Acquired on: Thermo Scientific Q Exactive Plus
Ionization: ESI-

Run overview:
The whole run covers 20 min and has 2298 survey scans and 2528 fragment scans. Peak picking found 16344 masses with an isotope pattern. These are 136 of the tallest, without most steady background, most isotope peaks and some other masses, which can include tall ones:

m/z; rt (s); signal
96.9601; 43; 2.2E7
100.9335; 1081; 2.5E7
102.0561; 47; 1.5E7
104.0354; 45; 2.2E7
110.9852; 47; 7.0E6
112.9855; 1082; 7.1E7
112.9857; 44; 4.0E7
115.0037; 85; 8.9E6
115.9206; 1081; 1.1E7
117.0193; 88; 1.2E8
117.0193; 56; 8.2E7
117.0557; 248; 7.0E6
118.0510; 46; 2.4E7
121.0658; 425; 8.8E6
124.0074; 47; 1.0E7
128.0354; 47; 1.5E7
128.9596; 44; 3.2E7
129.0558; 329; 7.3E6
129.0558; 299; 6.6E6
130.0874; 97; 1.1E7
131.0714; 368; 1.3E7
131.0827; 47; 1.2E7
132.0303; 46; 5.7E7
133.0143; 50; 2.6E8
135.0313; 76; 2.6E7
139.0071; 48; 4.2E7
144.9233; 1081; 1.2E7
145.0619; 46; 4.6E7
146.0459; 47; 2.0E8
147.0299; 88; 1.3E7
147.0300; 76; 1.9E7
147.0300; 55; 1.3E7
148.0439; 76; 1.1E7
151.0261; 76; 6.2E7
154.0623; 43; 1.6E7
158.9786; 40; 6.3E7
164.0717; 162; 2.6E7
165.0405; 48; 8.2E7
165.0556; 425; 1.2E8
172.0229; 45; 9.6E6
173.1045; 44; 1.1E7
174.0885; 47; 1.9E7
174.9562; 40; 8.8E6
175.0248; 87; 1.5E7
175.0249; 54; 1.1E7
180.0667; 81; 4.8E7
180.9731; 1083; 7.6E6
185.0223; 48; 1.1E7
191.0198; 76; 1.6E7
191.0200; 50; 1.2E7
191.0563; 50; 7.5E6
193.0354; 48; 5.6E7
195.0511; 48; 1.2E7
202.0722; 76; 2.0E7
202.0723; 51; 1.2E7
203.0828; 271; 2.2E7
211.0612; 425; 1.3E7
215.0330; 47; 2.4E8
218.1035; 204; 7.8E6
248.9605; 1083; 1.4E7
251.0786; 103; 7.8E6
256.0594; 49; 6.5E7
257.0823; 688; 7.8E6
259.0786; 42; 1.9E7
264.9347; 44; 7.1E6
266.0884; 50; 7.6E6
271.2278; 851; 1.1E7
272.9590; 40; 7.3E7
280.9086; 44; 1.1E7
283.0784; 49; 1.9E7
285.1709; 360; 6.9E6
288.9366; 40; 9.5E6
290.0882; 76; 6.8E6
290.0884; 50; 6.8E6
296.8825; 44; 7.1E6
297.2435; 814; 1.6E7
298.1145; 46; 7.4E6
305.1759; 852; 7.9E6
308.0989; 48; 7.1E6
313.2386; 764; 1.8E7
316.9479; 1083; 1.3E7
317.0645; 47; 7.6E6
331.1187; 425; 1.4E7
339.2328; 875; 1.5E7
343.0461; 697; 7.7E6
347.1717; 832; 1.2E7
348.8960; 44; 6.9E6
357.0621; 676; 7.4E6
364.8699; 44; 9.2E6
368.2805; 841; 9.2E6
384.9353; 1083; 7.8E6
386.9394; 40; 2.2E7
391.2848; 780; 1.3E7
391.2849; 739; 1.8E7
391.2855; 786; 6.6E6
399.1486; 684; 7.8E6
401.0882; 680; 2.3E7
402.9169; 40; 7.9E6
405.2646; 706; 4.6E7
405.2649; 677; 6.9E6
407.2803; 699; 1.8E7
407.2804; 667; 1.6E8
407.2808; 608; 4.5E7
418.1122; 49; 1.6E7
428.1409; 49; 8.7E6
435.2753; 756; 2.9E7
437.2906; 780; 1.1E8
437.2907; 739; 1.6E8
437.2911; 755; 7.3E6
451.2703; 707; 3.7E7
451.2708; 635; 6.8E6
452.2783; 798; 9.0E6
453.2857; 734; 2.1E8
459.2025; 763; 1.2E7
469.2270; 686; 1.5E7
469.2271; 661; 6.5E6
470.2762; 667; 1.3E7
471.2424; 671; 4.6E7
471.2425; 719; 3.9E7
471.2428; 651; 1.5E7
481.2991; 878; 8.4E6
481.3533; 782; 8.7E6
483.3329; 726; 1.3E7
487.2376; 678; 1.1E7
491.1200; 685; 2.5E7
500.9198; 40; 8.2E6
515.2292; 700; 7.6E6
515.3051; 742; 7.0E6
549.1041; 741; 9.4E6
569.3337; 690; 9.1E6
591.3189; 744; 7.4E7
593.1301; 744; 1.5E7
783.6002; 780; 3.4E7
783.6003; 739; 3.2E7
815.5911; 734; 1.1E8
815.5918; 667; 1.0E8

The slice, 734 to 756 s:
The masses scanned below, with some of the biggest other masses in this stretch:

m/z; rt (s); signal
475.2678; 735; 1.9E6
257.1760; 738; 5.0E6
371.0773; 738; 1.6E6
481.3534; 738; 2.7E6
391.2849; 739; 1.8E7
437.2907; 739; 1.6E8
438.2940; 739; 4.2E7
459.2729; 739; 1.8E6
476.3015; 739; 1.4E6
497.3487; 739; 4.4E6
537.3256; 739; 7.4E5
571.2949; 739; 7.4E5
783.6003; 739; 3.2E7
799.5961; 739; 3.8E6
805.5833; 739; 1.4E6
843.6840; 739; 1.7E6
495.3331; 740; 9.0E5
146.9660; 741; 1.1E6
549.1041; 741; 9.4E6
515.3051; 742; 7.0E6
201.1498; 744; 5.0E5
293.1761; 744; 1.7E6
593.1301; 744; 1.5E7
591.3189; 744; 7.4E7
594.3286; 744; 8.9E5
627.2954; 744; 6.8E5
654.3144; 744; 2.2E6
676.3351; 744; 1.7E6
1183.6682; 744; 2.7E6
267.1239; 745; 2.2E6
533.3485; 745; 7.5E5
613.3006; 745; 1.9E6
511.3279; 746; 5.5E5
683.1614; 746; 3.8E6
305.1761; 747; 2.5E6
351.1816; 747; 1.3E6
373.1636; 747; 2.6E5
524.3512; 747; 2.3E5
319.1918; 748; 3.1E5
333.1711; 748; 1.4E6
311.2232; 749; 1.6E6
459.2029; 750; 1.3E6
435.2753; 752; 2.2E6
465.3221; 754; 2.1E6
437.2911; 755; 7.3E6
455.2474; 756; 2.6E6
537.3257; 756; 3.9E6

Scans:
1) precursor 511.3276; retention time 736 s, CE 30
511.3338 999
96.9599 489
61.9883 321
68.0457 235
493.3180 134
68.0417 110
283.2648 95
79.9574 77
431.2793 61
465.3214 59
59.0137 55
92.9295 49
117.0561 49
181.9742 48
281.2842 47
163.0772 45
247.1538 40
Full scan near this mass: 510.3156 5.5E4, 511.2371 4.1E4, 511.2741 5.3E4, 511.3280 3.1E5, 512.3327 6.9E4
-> Mass differences fit CH2O2 to 465.3214.

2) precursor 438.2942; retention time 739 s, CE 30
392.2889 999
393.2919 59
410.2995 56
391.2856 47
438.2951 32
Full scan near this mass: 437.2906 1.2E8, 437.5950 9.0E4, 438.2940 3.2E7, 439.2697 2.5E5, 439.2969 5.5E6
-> Composition C25H41O6-; not identified further. What was isolated is the M+1 isotope of that ion.

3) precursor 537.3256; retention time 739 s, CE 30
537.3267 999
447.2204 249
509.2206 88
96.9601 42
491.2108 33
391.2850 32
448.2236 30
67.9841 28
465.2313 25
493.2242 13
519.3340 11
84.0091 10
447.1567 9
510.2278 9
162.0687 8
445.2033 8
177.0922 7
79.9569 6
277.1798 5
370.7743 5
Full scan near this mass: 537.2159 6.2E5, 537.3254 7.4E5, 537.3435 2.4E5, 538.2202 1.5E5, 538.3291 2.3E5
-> Ion formula probably C30H47O8-. What was isolated is the M+2 isotope of that ion. The spectrum may be mixed.

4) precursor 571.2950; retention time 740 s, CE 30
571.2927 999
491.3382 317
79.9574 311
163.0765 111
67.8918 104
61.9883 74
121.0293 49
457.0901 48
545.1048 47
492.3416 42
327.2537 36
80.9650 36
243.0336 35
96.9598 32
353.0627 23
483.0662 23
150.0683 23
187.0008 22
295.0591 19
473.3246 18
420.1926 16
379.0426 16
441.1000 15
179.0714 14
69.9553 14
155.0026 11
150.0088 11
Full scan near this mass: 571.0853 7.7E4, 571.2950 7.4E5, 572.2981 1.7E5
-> Mass differences fit SO3 to 491.3382. Candidate ion formulas, none certain: C23H48N4O8PS-, score 0.22.

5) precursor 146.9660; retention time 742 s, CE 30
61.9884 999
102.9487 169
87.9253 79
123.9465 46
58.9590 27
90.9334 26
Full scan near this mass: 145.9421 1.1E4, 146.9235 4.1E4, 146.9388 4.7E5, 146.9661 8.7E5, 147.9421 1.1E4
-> Likely inorganic or metal-containing ion. This scan alone may not settle the call.

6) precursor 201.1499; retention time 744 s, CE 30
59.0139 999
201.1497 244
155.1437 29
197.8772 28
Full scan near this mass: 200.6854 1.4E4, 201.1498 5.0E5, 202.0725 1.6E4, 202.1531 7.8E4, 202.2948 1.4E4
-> Likely formula C11H22O3 ([M-H]-, ion C11H21O3-).
Candidates for C11H22O3 [M-H]-, with the chance of each:
  3S-hydroxy-undecanoic acid, CCCCCCCCC(O)CC(=O)O, p=0.37
  other, p=0.63
Peaks:
  59.0139 C2H3O2- loss of C9H18O
  201.1497 C11H21O3- (precursor)

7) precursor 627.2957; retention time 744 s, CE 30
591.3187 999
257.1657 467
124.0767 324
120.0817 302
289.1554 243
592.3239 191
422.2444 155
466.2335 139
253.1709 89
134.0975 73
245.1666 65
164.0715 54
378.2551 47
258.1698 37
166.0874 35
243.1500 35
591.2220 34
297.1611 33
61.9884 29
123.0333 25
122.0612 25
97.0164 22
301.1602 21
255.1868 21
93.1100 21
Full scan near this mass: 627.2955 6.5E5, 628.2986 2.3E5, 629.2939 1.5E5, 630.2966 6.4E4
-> Likely formula C33H44N4O6 ([M+Cl]-, ion C33H44ClN4O6-).
Candidates for C33H44N4O6 [M+Cl]-, with the chance of each:
  CCC1=C(C)C(Cc2[nH]c(Cc3[nH]c(C=C4NC(=O)C(C)C4CC)c(C)c3CCC(=O)O)c(CCC(=O)O)c2C)NC1=O, p=0.24
  CCC1=C(C)C(Cc2[nH]c(Cc3[nH]c(CC4NC(=O)C(CC)=C4C)c(C)c3CCC(=O)O)c(CCC(=O)O)c2C)NC1=O, p=0.04
  other, p=0.72
Peaks:
  120.0817 C8H10N-
  124.0767 C7H10NO-
  134.0975 C9H12N-
  164.0715 C9H10NO2-
  245.1666 C15H21N2O-
  253.1709 C17H21N2-
  257.1657 C16H21N2O-
  289.1554 C16H21N2O3-
  378.2551 C24H32N3O-
  422.2444 C25H32N3O3-
  466.2335 C26H32N3O5- loss of C7H12ClNO
  591.3187 C33H43N4O6- loss of HCl

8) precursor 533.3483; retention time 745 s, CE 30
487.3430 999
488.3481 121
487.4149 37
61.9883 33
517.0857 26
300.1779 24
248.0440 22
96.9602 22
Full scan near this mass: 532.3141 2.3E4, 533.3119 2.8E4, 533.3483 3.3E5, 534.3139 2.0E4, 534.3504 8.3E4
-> Composition C31H49O7-; not identified further.
Peaks:
  487.3430 C30H47O5- loss of CH2O2

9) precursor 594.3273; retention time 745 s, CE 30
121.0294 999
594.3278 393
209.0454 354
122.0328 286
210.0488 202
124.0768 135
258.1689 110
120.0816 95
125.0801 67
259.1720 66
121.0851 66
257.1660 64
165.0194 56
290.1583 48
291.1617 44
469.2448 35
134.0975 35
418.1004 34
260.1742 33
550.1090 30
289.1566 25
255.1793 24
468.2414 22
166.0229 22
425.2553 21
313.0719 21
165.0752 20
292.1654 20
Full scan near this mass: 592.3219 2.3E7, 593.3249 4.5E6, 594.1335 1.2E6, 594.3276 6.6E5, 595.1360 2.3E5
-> Unknown. The spectrum may be mixed.

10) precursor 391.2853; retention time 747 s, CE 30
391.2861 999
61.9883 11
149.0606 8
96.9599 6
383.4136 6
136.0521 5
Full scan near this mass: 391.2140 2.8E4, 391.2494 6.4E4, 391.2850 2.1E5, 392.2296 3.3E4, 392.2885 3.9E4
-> Composition C24H39O4-; not identified further. This scan alone may not settle the call.

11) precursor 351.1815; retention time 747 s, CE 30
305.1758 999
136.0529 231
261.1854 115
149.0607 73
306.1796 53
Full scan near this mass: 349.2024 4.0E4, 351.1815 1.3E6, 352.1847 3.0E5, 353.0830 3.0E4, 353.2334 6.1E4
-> Composition C19H27O6-; not identified further.
Peaks:
  136.0529 C8H8O2-•
  149.0607 C9H9O2-
  261.1854 C17H25O2- loss of C2H2O4
  305.1758 C18H25O4- loss of CH2O2

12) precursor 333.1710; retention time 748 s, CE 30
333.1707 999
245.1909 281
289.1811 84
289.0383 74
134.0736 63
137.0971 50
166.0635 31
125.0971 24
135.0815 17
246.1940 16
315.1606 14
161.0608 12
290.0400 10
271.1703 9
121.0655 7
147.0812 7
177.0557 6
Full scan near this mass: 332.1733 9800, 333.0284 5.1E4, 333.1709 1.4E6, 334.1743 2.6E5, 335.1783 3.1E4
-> Likely formula C19H26O5 ([M-H]-, ion C19H25O5-).
Peaks:
  125.0971 C8H13O-
  134.0736 C9H10O-•
  135.0815 C9H11O- loss of C10H14O4
  137.0971 C9H13O- loss of C10H12O4
  161.0608 C10H9O2- loss of C9H16O3
  166.0635 C9H10O3-•
  245.1909 C17H25O- loss of C2O4
  289.1811 C18H25O3- loss of CO2
  315.1606 C19H23O4- loss of H2O
  333.1707 C19H25O5- (precursor)

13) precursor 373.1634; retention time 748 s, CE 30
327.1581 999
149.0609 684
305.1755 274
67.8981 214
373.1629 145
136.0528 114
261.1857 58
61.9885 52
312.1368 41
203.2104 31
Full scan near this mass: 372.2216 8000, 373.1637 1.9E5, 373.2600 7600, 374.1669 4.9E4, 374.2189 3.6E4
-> Elutes with scan 11, and the two masses fit one molecule, C18H26O4, as [M+HCOO]- there and [M-H+HCOONa]- here. The ion is then C19H26NaO6-.
Peaks:
  136.0528 C8H8O2-•
  149.0609 C9H9O2-
  261.1857 C17H25O2- loss of C2HNaO4
  305.1755 C18H25O4- loss of CHNaO2
  327.1581 C18H24NaO4- loss of CH2O2
  373.1629 C19H26NaO6- (precursor)

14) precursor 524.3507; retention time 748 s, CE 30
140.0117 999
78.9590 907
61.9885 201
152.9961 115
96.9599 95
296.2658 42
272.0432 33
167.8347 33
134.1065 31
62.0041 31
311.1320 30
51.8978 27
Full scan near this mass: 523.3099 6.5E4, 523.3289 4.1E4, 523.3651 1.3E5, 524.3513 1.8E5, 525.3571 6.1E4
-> Candidate ion formulas, none certain: C29H51NO5P-, score 0.31.

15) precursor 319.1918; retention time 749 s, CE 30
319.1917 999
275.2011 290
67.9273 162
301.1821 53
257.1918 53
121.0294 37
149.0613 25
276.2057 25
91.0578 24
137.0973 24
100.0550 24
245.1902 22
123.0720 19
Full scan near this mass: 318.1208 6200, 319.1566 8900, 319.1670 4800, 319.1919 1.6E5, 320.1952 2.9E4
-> Likely formula C19H28O4 ([M-H]-, ion C19H27O4-).
Peaks:
  121.0294 C7H5O2- loss of C12H22O2
  137.0973 C9H13O- loss of C10H14O3
  149.0613 C9H9O2- loss of C10H18O2
  245.1902 C17H25O- loss of C2H2O3
  257.1918 C18H25O- loss of CH2O3
  275.2011 C18H27O2- loss of CO2
  319.1917 C19H27O4- (precursor)

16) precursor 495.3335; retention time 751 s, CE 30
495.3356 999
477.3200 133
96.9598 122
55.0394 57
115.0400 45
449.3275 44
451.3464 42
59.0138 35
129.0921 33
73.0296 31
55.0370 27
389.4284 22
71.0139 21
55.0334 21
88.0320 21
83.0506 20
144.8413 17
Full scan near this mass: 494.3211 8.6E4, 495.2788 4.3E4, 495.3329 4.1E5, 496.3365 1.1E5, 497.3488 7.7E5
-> Mass differences fit CH2O2 to 449.3275.

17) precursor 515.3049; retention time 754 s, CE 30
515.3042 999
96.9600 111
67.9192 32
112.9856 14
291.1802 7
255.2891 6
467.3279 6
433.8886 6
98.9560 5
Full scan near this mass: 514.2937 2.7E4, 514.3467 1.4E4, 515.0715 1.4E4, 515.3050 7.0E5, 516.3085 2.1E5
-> Likely formula C27H48O7S ([M-H]-, ion C27H47O7S-).
Candidates for C27H48O7S [M-H]-, with the chance of each:
  CC(CO)CCCC(C)C1CCC2C3C(O)CC4C(O)C(OS(=O)(=O)O)CCC4(C)C3CCC12C, p=0.15
  CC(CCCC(C)C1CCC2C3C(O)CC4C(O)C(O)CCC4(C)C3CCC12C)COS(=O)(=O)O, p=0.11
  CC(C)C(CCC(C)C1CC(O)C2C3CC(O)C4CC(O)CCC4(C)C3CCC12C)OS(=O)(=O)O, p=0.06
  CC(CCCC(C)C1CCC2C1(C)CCC1C3(C)CCC(O)CC3CC(O)C12O)COS(=O)(=O)O, p=0.04
  other, p=0.64
Peaks:
  96.9600 HO4S-
  291.1802 C14H27O6-
  515.3042 C27H47O7S- (precursor)

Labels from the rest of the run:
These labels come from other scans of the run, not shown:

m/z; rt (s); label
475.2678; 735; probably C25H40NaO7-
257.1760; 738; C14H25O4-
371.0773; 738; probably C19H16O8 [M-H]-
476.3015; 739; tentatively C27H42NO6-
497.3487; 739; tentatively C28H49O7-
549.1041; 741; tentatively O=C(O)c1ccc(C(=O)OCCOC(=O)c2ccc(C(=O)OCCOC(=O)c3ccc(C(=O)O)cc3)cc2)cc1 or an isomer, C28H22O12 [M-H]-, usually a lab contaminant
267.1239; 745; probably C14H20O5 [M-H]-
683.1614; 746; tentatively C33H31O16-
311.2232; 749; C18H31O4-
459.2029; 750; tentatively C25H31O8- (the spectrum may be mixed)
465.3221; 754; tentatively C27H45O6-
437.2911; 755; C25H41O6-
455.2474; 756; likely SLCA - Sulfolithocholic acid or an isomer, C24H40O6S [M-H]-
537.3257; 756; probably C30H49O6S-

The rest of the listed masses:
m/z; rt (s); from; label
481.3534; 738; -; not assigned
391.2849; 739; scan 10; probably C24H39O4-, which with 437.2907 and 459.2729 fits [M-H]- of C24H40O4
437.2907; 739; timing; probably [M+HCOO]- of the molecule that gives 391.2849 (C24H40O4)
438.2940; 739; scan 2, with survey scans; probably an isotope peak of 437.2907
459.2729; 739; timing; probably [M-H+HCOONa]- of the molecule that gives 391.2849 (C24H40O4)
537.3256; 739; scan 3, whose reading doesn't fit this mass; not assigned
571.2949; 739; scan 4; not assigned
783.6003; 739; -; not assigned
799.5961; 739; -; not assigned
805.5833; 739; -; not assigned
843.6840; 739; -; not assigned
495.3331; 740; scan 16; not assigned
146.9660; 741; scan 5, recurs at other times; probably an inorganic or metal-containing ion (perhaps background, or a peak's tail)
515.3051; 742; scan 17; probably C27H48O7S [M-H]-
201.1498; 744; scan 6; probably C11H22O3 [M-H]-
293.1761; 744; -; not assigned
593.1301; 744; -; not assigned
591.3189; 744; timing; probably [M-H]- of the molecule that gives 627.2954 (C33H44N4O6)
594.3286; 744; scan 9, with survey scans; probably an isotope peak of 591.3189
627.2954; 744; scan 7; probably C33H44N4O6 [M+Cl]-
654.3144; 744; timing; probably [M+NO3]- of the molecule that gives 627.2954 (C33H44N4O6)
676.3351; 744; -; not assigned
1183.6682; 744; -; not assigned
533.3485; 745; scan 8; C31H49O7-
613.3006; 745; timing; probably [M+Na-2H]- of the molecule that gives 627.2954 (C33H44N4O6)
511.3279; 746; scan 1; not assigned
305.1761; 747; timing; probably [M-H]- of the molecule that gives 351.1816 (C18H26O4)
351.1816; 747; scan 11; C19H27O6-, which with 305.1761 and 373.1636 fits [M+HCOO]- of C18H26O4
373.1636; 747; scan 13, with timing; probably [M-H+HCOONa]- of the molecule that gives 351.1816 (C18H26O4)
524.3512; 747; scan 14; not assigned
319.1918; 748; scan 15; probably C19H28O4 [M-H]-
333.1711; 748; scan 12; probably C19H26O5 [M-H]-
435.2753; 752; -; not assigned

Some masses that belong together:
- At 739 s, 3 masses probably come from one molecule, C24H40O4: 391.2849 [M-H]-, 437.2907 [M+HCOO]- and 459.2729 [M-H+HCOONa]-.
- At 744 s, 4 masses probably come from one molecule, C33H44N4O6: 627.2954 [M+Cl]-, 591.3189 [M-H]-, 654.3144 [M+NO3]- and 613.3006 [M+Na-2H]-.
- At 747 s, 3 masses probably come from one molecule, C18H26O4: 351.1816 [M+HCOO]-, 305.1761 [M-H]- and 373.1636 [M-H+HCOONa]-.